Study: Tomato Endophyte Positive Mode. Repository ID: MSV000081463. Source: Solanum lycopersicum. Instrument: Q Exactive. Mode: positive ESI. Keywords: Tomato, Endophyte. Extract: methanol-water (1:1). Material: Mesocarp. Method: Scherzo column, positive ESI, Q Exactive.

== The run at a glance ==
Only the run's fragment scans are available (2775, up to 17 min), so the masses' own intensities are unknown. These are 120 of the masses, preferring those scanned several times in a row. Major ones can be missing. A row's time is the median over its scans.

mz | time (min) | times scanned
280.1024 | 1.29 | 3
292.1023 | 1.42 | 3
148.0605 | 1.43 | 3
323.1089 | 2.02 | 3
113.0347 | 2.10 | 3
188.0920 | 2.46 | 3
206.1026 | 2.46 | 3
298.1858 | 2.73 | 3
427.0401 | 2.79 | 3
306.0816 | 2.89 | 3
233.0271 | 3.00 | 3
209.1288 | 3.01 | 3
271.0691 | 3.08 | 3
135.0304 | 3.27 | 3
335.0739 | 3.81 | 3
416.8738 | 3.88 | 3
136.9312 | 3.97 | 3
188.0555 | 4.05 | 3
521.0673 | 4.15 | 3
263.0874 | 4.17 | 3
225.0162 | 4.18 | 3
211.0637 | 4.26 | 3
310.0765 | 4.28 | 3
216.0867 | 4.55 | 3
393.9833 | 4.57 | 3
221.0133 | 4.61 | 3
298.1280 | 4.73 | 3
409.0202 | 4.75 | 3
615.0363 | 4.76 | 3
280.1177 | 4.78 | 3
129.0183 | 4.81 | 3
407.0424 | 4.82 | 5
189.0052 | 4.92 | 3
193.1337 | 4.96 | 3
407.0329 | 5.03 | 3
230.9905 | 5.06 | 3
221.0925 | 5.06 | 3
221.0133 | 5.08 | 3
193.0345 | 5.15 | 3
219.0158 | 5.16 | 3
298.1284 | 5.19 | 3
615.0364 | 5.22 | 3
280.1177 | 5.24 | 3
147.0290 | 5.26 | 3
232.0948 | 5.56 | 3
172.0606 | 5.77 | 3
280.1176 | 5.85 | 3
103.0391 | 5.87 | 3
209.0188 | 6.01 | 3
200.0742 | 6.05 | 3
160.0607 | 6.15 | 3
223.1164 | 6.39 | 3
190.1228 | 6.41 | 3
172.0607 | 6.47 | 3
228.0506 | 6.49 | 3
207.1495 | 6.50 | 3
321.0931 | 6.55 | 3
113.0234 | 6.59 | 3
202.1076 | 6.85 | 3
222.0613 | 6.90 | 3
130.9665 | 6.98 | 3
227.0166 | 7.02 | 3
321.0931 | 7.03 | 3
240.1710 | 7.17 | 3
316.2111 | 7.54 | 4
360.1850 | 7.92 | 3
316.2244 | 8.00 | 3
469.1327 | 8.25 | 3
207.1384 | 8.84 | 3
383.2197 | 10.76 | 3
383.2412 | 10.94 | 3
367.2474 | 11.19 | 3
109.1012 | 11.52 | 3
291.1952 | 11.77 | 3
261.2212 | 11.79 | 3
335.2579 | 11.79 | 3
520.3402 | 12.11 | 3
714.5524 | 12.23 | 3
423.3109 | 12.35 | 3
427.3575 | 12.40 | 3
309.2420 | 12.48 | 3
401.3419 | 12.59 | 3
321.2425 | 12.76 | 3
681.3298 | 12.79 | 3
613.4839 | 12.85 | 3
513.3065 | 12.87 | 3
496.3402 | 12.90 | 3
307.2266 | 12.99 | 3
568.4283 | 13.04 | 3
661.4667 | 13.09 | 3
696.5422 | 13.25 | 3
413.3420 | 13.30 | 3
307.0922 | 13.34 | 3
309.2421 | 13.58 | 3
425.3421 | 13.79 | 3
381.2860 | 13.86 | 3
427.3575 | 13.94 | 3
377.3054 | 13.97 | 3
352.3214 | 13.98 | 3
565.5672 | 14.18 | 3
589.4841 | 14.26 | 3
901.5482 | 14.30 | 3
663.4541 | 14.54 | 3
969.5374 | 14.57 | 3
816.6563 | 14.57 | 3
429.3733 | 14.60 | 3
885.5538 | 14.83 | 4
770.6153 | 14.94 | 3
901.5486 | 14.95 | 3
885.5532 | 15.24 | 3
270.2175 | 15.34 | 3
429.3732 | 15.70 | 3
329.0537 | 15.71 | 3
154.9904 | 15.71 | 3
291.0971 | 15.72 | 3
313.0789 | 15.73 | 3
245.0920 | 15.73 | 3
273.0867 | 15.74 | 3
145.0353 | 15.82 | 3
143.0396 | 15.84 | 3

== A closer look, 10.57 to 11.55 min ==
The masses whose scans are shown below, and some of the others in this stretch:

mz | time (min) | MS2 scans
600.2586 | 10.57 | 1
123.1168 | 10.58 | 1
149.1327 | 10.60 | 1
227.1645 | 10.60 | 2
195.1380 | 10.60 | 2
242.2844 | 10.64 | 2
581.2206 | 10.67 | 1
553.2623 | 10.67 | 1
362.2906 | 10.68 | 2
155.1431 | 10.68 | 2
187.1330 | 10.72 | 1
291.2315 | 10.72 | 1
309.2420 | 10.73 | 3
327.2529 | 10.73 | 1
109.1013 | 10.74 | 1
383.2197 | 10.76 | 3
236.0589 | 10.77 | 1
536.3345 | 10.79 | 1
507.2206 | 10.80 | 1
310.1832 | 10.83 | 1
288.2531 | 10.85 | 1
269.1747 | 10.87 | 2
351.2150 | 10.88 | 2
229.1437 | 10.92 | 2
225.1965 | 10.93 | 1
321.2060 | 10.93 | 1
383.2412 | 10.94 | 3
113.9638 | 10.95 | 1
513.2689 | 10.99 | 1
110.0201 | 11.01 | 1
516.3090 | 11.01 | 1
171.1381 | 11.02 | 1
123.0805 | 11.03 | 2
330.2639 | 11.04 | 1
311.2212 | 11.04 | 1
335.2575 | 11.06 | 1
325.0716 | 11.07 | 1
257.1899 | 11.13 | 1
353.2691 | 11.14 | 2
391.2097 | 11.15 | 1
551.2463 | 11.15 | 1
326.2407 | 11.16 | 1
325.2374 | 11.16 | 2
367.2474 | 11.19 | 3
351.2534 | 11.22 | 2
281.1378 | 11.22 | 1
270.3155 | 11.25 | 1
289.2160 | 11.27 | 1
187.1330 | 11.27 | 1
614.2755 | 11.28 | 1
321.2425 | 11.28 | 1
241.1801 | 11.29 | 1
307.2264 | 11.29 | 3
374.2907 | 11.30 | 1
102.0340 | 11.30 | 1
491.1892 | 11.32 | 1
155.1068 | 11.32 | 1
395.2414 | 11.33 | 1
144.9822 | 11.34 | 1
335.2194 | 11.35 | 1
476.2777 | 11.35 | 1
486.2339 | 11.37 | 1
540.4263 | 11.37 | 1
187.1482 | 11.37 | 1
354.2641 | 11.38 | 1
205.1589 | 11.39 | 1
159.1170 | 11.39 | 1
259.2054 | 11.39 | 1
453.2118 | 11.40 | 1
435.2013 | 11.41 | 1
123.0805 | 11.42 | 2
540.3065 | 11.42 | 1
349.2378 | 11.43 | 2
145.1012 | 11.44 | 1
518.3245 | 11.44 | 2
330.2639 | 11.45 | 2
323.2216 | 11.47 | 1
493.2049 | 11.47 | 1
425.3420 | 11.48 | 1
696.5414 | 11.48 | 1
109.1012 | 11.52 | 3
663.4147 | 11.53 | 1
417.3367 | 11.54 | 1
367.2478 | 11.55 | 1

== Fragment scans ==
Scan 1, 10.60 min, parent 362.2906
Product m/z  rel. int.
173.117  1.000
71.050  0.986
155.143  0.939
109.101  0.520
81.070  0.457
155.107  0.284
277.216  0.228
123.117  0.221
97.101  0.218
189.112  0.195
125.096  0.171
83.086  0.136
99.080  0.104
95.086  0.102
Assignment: Tentatively the lipid FA 19:1;O3 (C19H36O5, [M+NH4]+). (p = 0.64).
Peaks:
71.050: C4H7O+
81.070: C6H9+
83.086: C6H11+
95.086: C7H11+
97.101: C7H13+
99.080: C6H11O+
109.101: C8H13+
123.117: C9H15+
125.096: C8H13O+
155.107: C9H15O2+
155.143: C10H19O+
173.117: C9H17O3+
189.112: C9H17O4+
277.216: C18H29O2+

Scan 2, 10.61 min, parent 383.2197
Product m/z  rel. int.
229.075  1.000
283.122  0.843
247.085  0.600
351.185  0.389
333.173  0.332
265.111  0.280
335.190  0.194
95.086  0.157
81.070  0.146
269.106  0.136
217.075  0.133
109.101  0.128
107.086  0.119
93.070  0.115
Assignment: Best ion formula, uncertain: C24H31O4+. This scan alone may not settle the call. Much of the strong signal is not assigned to this ion.

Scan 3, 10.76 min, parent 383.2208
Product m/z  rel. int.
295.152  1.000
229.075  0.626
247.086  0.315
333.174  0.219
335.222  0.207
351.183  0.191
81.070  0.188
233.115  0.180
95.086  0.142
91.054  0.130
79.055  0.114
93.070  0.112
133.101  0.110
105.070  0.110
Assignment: The ion is C24H31O4+. This scan alone may not settle the call.

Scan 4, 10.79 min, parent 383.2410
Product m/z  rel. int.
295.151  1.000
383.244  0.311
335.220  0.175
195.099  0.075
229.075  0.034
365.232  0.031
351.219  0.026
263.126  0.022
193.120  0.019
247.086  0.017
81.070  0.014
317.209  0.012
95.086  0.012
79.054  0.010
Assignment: Best ion formula, uncertain: C19H36NaO6+. (p = 0.74).
Peaks:
195.099: C9H16NaO3+
295.151: C14H24NaO5+ (C5H12O lost)
335.220: C18H32NaO4+ (CH4O2 lost)
383.244: precursor

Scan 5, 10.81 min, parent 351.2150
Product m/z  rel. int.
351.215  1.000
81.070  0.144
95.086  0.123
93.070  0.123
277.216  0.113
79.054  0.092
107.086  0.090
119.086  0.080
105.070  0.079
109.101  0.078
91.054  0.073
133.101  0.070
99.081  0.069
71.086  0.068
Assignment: The ion is C20H31O5+. This scan alone may not settle the call. (p = 0.93).
Peaks:
71.086: C5H11+
79.054: C6H7+
81.070: C6H9+
91.054: C7H7+
93.070: C7H9+
95.086: C7H11+
99.081: C6H11O+
105.070: C8H9+
107.086: C8H11+
109.101: C8H13+
119.086: C9H11+
133.101: C10H13+
277.216: C18H29O2+ (C2H2O3 lost)
351.215: precursor

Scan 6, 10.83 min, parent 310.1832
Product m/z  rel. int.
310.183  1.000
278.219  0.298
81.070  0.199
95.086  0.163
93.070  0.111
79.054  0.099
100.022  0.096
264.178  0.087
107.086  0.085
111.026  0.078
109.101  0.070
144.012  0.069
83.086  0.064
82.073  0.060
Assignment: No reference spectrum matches. No confident formula. Precursor loses CH2O2 to 264.178. Fragments with one fitting formula: 109.101 C8H13+, 107.086 C8H11+, 95.086 C7H11+, 93.070 C7H9+, 83.086 C6H11+, 81.070 C6H9+, 79.054 C6H7+.

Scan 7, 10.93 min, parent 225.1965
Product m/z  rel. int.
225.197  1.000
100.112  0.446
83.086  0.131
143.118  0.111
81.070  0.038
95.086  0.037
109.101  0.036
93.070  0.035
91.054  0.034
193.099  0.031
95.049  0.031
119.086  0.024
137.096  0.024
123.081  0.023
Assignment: Tentatively Dicyclohexylurea, O=C(NC1CCCCC1)NC1CCCCC1 (C13H24N2O, [M+H]+). (p = 0.68).
Ranked candidates for C13H24N2O [M+H]+:
Dicyclohexylurea, O=C(NC1CCCCC1)NC1CCCCC1, p=68%
not listed, p=32%
Peaks:
81.070: C6H9+
83.086: C6H11+
91.054: C7H7+
93.070: C7H9+
95.049: C6H7O+
95.086: C7H11+
100.112: C6H14N+
109.101: C8H13+
119.086: C9H11+
123.081: C8H11O+
137.096: C9H13O+ (C4H12N2 lost)
143.118: C7H15N2O+ (C6H10 lost)
225.197: precursor

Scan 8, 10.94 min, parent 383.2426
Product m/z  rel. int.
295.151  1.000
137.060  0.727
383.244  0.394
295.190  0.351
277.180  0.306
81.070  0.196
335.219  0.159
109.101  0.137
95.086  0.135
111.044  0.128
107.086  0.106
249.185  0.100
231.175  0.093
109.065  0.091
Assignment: C21H35O6+; most likely C21H34O6 as [M+H]+. No structure assigned. (p = 0.77).
Peaks:
81.070: C6H9+
95.086: C7H11+
107.086: C8H11+
109.065: C7H9O+
109.101: C8H13+
111.044: C6H7O2+
137.060: C8H9O2+
231.175: C16H23O+
249.185: C16H25O2+
277.180: C17H25O3+
295.190: C17H27O4+ (C4H8O2 lost)
383.244: precursor

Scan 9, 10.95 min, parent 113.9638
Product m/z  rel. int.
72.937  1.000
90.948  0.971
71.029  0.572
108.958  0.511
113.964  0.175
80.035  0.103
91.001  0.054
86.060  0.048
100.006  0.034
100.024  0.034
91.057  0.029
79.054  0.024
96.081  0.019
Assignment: Reads as iron adduct ion (FeC2H4NO+). (p = 0.97)

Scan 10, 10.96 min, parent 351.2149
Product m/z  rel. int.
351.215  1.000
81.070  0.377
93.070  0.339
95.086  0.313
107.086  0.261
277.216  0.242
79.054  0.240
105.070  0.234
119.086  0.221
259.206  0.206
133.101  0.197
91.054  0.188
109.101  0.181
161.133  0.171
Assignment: Best ion formula, uncertain: C18H32NaO5+. (p = 0.58).
Peaks:
79.054: C6H7+
81.070: C6H9+
91.054: C7H7+
93.070: C7H9+
95.086: C7H11+
105.070: C8H9+
107.086: C8H11+
109.101: C8H13+
119.086: C9H11+
133.101: C10H13+
161.133: C12H17+
259.206: C18H27O+
277.216: C18H29O2+
351.215: precursor

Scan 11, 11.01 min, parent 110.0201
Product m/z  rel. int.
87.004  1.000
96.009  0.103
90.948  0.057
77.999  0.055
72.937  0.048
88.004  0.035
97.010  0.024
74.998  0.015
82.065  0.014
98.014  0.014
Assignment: Likely inorganic or metal-containing ion. (p = 0.92)

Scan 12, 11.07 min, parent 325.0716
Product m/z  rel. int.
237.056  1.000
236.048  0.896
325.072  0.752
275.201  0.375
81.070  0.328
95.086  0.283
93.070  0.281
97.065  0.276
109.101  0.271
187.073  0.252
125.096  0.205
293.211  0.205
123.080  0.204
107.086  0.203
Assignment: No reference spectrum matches. No confident formula. Fragments with one fitting formula: 109.101 C8H13+, 107.086 C8H11+, 97.065 C6H9O+, 95.086 C7H11+, 93.070 C7H9+, 81.070 C6H9+.

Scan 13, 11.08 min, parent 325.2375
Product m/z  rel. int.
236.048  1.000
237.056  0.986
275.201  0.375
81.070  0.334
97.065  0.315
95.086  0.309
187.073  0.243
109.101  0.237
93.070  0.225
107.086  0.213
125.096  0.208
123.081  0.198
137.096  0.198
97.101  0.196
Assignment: The ion is C19H33O4+. This scan alone may not settle the call. (p = 0.98).
Peaks:
81.070: C6H9+
93.070: C7H9+
95.086: C7H11+
97.065: C6H9O+
97.101: C7H13+
107.086: C8H11+
109.101: C8H13+
123.081: C8H11O+
125.096: C8H13O+
137.096: C9H13O+
275.201: C18H27O2+

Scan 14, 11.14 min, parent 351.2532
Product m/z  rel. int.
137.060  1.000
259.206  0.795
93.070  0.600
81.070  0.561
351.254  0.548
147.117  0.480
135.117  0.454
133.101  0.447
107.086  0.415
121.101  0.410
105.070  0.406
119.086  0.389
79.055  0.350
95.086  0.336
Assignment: Tentatively the lipid MG 18:4 (C21H34O4, [M+H]+). (p = 0.53).
Peaks:
79.055: C6H7+
81.070: C6H9+
93.070: C7H9+
95.086: C7H11+
105.070: C8H9+
107.086: C8H11+
119.086: C9H11+
121.101: C9H13+
133.101: C10H13+
135.117: C10H15+
137.060: C8H9O2+
147.117: C11H15+
259.206: C18H27O+ (C3H8O3 lost)
351.254: precursor

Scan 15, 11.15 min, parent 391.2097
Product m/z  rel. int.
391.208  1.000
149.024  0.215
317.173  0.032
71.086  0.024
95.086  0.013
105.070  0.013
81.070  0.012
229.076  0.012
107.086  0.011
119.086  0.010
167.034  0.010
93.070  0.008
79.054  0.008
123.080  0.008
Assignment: Best ion formula, uncertain: C20H32NaO6+. (p = 0.67).
Peaks:
71.086: C5H11+
81.070: C6H9+
95.086: C7H11+
105.070: C8H9+
107.086: C8H11+
119.086: C9H11+
149.024: C8H5O3+
167.034: C8H7O4+
317.173: C17H26NaO4+ (C3H6O2 lost)
391.208: precursor

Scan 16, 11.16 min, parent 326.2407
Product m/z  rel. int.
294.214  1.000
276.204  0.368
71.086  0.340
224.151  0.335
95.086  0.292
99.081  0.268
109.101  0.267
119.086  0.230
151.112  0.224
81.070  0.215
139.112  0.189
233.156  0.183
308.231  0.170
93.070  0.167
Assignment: The ion is C19H33O4+. What was isolated is the M+1 isotope of that ion.

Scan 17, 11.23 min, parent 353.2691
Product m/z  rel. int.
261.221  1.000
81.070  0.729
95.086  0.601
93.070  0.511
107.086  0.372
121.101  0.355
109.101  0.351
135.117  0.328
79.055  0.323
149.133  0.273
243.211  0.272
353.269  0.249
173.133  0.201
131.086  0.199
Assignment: Tentatively the lipid MG 18:3 (C21H36O4, [M+H]+). (p = 0.57).
Peaks:
79.055: C6H7+
81.070: C6H9+
93.070: C7H9+
95.086: C7H11+
107.086: C8H11+
109.101: C8H13+
121.101: C9H13+
131.086: C10H11+
135.117: C10H15+
149.133: C11H17+
173.133: C13H17+
243.211: C18H27+
261.221: C18H29O+ (C3H8O3 lost)
353.269: precursor

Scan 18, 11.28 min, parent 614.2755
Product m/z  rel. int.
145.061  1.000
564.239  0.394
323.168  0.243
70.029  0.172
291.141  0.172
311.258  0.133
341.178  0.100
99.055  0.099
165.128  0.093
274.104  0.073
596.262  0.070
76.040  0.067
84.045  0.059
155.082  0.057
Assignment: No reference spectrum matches. No confident formula. Fragments with one fitting formula: 165.128 C11H17O+, 155.082 C7H11N2O2+, 145.061 C5H9N2O3+, 99.055 C4H7N2O+, 84.045 C4H6NO+, 76.040 C2H6NO2+, 70.029 C3H4NO+.

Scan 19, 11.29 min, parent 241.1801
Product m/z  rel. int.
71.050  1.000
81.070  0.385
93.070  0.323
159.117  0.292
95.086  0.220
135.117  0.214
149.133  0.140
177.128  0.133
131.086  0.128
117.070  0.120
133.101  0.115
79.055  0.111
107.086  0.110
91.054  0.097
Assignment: C14H25O3+; most likely C14H24O3 as [M+H]+. No structure assigned. (p = 0.87).
Ranked candidates for C14H24O3 [M+H]+:
methyl 12-methoxydodeca-9,11-dienoate, COC=CC=CCCCCCCCC(=O)OC, p=21%
not listed, p=79%
Peaks:
71.050: C4H7O+
79.055: C6H7+
81.070: C6H9+
91.054: C7H7+
93.070: C7H9+
95.086: C7H11+
107.086: C8H11+
117.070: C9H9+
131.086: C10H11+
135.117: C10H15+
149.133: C11H17+ (C3H8O3 lost)
159.117: C12H15+
177.128: C12H17O+

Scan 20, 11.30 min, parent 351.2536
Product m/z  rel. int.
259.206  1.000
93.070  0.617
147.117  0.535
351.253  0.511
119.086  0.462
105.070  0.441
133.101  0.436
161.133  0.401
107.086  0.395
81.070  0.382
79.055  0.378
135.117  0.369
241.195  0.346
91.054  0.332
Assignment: C21H35O4+; most likely C21H34O4 as [M+H]+. No structure assigned. (p = 0.93).
Peaks:
79.055: C6H7+
81.070: C6H9+
91.054: C7H7+
93.070: C7H9+
105.070: C8H9+
107.086: C8H11+
119.086: C9H11+
133.101: C10H13+
135.117: C10H15+
147.117: C11H15+
161.133: C12H17+
241.195: C18H25+
259.206: C18H27O+ (C3H8O3 lost)
351.253: precursor

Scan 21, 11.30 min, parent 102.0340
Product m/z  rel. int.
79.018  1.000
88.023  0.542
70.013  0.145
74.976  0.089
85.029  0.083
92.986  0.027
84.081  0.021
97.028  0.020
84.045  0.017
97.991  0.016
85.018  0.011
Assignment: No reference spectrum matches. No confident formula.

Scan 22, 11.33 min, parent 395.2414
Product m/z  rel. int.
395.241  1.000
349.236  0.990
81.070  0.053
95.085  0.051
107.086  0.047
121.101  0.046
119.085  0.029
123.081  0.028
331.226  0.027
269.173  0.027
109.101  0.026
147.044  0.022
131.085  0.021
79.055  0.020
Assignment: Best ion formula, uncertain: C20H36NaO6+. (p = 0.62).
Peaks:
81.070: C6H9+
95.085: C7H11+
107.086: C8H11+
121.101: C9H13+
349.236: C19H34NaO4+ (CH2O2 lost)
395.241: precursor

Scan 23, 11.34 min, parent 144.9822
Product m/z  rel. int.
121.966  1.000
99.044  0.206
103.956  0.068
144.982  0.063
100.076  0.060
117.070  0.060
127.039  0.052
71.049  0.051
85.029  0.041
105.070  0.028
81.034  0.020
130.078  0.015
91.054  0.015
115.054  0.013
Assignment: Likely inorganic or metal-containing ion. This scan alone may not settle the call. (p = 0.78)

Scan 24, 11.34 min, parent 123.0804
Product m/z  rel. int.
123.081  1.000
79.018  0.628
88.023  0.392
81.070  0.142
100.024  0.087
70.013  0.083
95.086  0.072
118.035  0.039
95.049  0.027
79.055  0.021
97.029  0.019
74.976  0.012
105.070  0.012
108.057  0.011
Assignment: C8H11O+; most likely C8H10O as [M+H]+. No structure assigned. (p = 0.99).
Ranked candidates for C8H10O [M+H]+:
4-Ethylphenol, CCc1ccc(O)cc1, p=7%
1-Phenylethanol, CC(O)c1ccccc1, p=5%
2-Methylbenzyl alcohol, Cc1ccccc1CO, p=4%
2,6-Xylenol, Cc1cccc(C)c1O, p=3%
not listed, p=81%
Peaks:
79.018: C5H3O+ (C3H8 lost)
81.070: C6H9+ (C2H2O lost)
95.049: C6H7O+ (C2H4 lost)
95.086: C7H11+ (CO lost)
123.081: precursor

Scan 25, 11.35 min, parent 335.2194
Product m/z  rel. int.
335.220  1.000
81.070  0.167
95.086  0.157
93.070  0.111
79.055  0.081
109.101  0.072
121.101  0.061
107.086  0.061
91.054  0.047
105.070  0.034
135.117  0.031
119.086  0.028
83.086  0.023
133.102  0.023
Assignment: C18H32NaO4+; most likely C18H32O4 as [M+Na]+. No structure assigned. (p = 0.92).
Peaks:
79.055: C6H7+
81.070: C6H9+
83.086: C6H11+
91.054: C7H7+
93.070: C7H9+
95.086: C7H11+
105.070: C8H9+
107.086: C8H11+
109.101: C8H13+
119.086: C9H11+
121.101: C9H13+
133.102: C10H13+
135.117: C10H15+
335.220: precursor

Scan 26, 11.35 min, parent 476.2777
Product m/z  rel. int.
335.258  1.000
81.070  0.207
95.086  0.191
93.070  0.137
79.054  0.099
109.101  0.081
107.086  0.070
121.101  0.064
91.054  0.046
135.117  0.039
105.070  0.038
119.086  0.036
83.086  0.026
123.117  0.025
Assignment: Fragments are those of a lysophosphatidylethanolamine. Mass fits LPE 18:3, C23H42NO7P, as [M+H]+.
Peaks:
79.054: C6H7+
81.070: C6H9+
91.054: C7H7+
93.070: C7H9+
95.086: C7H11+
107.086: C8H11+
109.101: C8H13+
121.101: C9H13+
335.258: C21H35O3+

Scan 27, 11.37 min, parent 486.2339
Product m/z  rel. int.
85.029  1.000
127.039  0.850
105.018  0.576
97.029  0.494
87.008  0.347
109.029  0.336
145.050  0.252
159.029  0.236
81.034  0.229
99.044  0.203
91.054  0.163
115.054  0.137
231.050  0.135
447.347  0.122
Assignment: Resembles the [M+NH4]+ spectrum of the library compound (Cc1cc(OC2OC(COC(=O)CC(=O)O)C(O)C(O)C2O)c(C(C)C)cc1O, m/z 432.1864); the precursor differs by +C4H6. Likely C23H32O10, observed as [M+NH4]+. Treat the relationship as a lead only.
Peaks:
81.034: C5H5O+
85.029: C4H5O2+
87.008: C3H3O3+
97.029: C5H5O2+
99.044: C5H7O2+
105.018: C3H5O4+
109.029: C6H5O2+
127.039: C6H7O3+
145.050: C6H9O4+
159.029: C6H7O5+
231.050: C9H11O7+

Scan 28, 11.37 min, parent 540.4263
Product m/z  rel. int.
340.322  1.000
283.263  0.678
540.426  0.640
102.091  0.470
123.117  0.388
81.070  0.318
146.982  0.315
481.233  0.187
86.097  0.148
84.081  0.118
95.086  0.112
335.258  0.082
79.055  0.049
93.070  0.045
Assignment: C31H58NO6+; most likely C31H57NO6 as [M+H]+. No structure assigned. (p = 0.93). Class: Fatty Acyls.
Ranked candidates for C31H57NO6 [M+H]+:
CCCCCCCCCCCCCCCC(=O)OCCN1C(C)(C)CC(OC(=O)CCC(=O)O)CC1(C)C (in silico), p=23%
not listed, p=77%
Peaks:
79.055: C6H7+
81.070: C6H9+
84.081: C5H10N+
86.097: C5H12N+
93.070: C7H9+
95.086: C7H11+
102.091: C5H12NO+
123.117: C9H15+
283.263: C18H35O2+
335.258: C21H35O3+
340.322: C21H42NO2+
540.426: precursor

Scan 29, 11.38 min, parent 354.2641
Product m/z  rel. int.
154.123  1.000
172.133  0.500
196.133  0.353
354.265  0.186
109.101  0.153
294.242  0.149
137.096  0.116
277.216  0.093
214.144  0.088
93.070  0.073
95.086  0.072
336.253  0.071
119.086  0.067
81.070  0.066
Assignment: The ion is C20H36NO4+. (p = 0.98).
Peaks:
81.070: C6H9+
93.070: C7H9+
95.086: C7H11+
109.101: C8H13+
119.086: C9H11+
137.096: C9H13O+
154.123: C9H16NO+
172.133: C9H18NO2+
196.133: C11H18NO2+
214.144: C11H20NO3+
277.216: C18H29O2+ (C2H7NO2 lost)
294.242: C18H32NO2+ (C2H4O2 lost)
336.253: C20H34NO3+ (H2O lost)
354.265: precursor

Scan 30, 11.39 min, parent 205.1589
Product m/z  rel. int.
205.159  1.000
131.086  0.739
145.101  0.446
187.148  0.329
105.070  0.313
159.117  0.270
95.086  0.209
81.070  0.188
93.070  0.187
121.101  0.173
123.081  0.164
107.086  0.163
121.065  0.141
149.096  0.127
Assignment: The ion is C14H21O+. (p = 1.00).
Peaks:
81.070: C6H9+
93.070: C7H9+
95.086: C7H11+
105.070: C8H9+
107.086: C8H11+ (C6H10O lost)
121.065: C8H9O+ (C6H12 lost)
121.101: C9H13+ (C5H8O lost)
123.081: C8H11O+ (C6H10 lost)
131.086: C10H11+ (C4H10O lost)
145.101: C11H13+ (C3H8O lost)
149.096: C10H13O+ (C4H8 lost)
159.117: C12H15+ (C2H6O lost)
187.148: C14H19+ (H2O lost)
205.159: precursor

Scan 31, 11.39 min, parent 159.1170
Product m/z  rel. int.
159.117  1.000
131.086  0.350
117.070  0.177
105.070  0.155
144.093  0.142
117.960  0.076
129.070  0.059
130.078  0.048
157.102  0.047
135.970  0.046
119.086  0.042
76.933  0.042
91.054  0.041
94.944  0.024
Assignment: The ion is C12H15+. (p = 1.00).
Peaks:
91.054: C7H7+ (C5H8 lost)
105.070: C8H9+ (C4H6 lost)
117.070: C9H9+ (C3H6 lost)
119.086: C9H11+ (C3H4 lost)
129.070: C10H9+ (C2H6 lost)
130.078: C10H10+•
131.086: C10H11+ (C2H4 lost)
144.093: C11H12+•
159.117: precursor

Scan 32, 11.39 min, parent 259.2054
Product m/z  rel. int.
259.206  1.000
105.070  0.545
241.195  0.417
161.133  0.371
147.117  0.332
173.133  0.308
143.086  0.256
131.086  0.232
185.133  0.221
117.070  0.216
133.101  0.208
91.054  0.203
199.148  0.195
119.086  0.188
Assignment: The ion is C18H27O+. (p = 1.00). Class: Fatty Acyls.
Peaks:
91.054: C7H7+
105.070: C8H9+
117.070: C9H9+
119.086: C9H11+
131.086: C10H11+
133.101: C10H13+
143.086: C11H11+
147.117: C11H15+
161.133: C12H17+ (C6H10O lost)
173.133: C13H17+ (C5H10O lost)
185.133: C14H17+ (C4H10O lost)
199.148: C15H19+ (C3H8O lost)
241.195: C18H25+ (H2O lost)
259.206: precursor

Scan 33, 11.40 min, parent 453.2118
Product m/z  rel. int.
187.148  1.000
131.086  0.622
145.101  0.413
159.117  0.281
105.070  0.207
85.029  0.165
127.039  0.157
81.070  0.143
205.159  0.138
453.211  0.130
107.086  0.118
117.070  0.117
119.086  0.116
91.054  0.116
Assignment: The ion is C23H33O9+. (p = 0.93).
Peaks:
81.070: C6H9+
85.029: C4H5O2+
91.054: C7H7+
105.070: C8H9+
107.086: C8H11+
117.070: C9H9+
119.086: C9H11+
127.039: C6H7O3+
131.086: C10H11+
145.101: C11H13+
159.117: C12H15+
187.148: C14H19+
205.159: C14H21O+
453.211: precursor

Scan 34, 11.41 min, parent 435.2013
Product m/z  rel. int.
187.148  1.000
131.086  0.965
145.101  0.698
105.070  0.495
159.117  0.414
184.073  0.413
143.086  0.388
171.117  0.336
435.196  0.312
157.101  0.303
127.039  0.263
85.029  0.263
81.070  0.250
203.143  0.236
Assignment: Formula only (level 4): ion C23H31O8+; adduct uncertain.
Peaks:
81.070: C6H9+
85.029: C4H5O2+
105.070: C8H9+
127.039: C6H7O3+
131.086: C10H11+
143.086: C11H11+
145.101: C11H13+
157.101: C12H13+
159.117: C12H15+
171.117: C13H15+
187.148: C14H19+
203.143: C14H19O+

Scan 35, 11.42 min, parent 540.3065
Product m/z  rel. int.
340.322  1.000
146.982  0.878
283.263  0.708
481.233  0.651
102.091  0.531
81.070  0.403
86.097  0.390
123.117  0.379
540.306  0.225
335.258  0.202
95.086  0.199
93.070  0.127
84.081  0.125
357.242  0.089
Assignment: Likely the lipid LPC 18:3 (C26H48NO7P, [M+Na]+). (p = 0.77).
Peaks:
81.070: C6H9+
84.081: C5H10N+
86.097: C5H12N+
93.070: C7H9+
95.086: C7H11+
102.091: C5H12NO+
123.117: C9H15+
146.982: C2H5NaO4P+
283.263: C18H35O2+
335.258: C21H35O3+
340.322: C21H42NO2+
481.233: C23H39NaO7P+ (C3H9N lost)
540.306: precursor

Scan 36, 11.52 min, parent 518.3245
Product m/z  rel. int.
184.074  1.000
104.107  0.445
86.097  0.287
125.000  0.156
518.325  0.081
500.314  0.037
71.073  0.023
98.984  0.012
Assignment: Appears at about the same time as scan 35, and together they fit one molecule, C26H48NO7P, as [M+Na]+ there and [M+H]+ here. LPC 18:3, C26H48NO7P, [M+H]+; lysophosphatidylcholine by its class-specific fragments. Double-bond position and branching are not determined.
Peaks:
86.097: C5H12N+
104.107: C5H14NO+
125.000: C2H6O4P+
184.074: C5H15NO4P+
518.325: precursor

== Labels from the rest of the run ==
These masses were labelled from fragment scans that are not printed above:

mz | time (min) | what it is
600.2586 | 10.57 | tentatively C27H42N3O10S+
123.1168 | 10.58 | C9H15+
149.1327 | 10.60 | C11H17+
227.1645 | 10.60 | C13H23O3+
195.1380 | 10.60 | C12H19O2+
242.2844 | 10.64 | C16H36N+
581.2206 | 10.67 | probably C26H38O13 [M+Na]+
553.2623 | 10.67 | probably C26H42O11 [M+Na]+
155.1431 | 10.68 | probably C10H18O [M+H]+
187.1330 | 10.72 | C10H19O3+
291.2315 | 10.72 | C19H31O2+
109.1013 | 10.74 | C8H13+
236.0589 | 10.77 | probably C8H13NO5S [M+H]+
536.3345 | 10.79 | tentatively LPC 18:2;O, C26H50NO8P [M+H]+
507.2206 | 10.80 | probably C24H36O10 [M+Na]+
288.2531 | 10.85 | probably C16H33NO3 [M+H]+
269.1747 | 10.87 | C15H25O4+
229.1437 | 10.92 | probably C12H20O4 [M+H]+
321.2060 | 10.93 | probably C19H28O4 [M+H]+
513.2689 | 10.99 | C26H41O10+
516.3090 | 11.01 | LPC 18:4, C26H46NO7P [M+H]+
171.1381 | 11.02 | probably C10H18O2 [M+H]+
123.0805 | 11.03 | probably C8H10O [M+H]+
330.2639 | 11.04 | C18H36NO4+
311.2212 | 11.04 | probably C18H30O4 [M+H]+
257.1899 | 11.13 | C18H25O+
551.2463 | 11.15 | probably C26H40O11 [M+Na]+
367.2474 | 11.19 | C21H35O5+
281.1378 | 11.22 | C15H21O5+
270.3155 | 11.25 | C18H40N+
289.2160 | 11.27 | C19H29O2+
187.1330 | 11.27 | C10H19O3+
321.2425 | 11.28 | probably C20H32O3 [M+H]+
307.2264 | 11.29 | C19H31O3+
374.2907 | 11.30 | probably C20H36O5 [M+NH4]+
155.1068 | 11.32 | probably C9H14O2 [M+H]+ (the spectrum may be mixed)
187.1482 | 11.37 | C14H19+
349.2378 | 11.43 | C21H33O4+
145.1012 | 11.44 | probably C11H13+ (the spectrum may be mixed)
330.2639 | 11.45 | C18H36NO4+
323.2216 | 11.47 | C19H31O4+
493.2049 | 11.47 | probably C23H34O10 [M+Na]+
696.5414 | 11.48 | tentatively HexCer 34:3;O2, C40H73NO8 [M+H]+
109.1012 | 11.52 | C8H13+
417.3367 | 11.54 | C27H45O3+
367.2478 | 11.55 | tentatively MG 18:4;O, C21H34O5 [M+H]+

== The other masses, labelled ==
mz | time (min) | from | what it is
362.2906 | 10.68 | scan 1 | tentatively FA 19:1;O3, C19H36O5 [M+NH4]+
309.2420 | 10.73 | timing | probably [M+H-2H2O]+ of the molecule that gives 362.2906 (tentatively FA 19:1;O3)
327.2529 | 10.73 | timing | probably [M+H-H2O]+ of the molecule that gives 362.2906 (tentatively FA 19:1;O3)
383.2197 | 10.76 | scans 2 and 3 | tentatively C24H31O4+ (the spectrum may be mixed)
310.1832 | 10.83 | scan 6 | unknown
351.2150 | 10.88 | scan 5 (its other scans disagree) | probably C20H31O5+
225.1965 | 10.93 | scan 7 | tentatively Dicyclohexylurea, C13H24N2O [M+H]+, usually a lab contaminant
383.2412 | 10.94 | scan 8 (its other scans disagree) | probably C21H34O6 [M+H]+
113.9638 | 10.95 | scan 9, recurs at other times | probably an iron adduct ion (perhaps background, or a peak's tail)
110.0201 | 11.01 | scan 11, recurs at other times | probably an inorganic or metal-containing ion (perhaps background, or a peak's tail)
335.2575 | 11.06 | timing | probably [M+H-H2O]+ of the molecule that gives 353.2691 (tentatively MG 18:3)
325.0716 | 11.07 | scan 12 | unknown
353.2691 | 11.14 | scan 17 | tentatively MG 18:3, C21H36O4 [M+H]+
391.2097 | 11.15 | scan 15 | tentatively C20H32NaO6+
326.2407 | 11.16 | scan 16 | perhaps an isotope peak of C19H33O4+
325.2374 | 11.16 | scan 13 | probably C19H33O4+
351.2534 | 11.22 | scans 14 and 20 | tentatively MG 18:4, C21H34O4 [M+H]+
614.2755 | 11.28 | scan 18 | unknown
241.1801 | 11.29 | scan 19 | probably C14H24O3 [M+H]+
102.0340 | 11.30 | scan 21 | unknown
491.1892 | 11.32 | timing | probably [M+Na]+ of the molecule that gives 486.2339 (C23H32O10)
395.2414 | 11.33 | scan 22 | tentatively C20H36NaO6+
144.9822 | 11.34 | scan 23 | probably an inorganic or metal-containing ion
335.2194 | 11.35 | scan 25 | probably C18H32O4 [M+Na]+
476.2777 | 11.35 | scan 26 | LPE 18:3, C23H42NO7P [M+H]+
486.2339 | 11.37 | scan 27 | probably C23H32O10 [M+NH4]+
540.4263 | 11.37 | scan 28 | probably C31H57NO6 [M+H]+
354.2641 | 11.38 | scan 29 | C20H36NO4+
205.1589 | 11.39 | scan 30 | C14H21O+
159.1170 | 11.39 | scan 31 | C12H15+
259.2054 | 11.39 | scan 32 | C18H27O+
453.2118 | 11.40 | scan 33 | C23H33O9+
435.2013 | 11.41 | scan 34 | C23H31O8+
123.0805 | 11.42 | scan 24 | probably C8H10O [M+H]+
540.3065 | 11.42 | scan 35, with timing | probably [M+Na]+ of the molecule that gives 518.3245 (LPC 18:3)
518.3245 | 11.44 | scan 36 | LPC 18:3, C26H48NO7P [M+H]+
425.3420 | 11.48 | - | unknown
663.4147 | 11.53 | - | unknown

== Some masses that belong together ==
- At 10.68 min, 3 masses probably come from one molecule, tentatively FA 19:1;O3 (C19H36O5): 362.2906 [M+NH4]+, 327.2529 [M+H-H2O]+ and 309.2420 [M+H-2H2O]+.
- At 11.14 min, 2 masses probably come from one molecule, tentatively MG 18:3 (C21H36O4): 353.2691 [M+H]+ and 335.2575 [M+H-H2O]+.
- At 11.37 min, 2 masses probably come from one molecule, C23H32O10: 486.2339 [M+NH4]+ and 491.1892 [M+Na]+.
- At 11.44 min, 2 masses probably come from one molecule, LPC 18:3 (C26H48NO7P): 518.3245 [M+H]+ and 540.3065 [M+Na]+.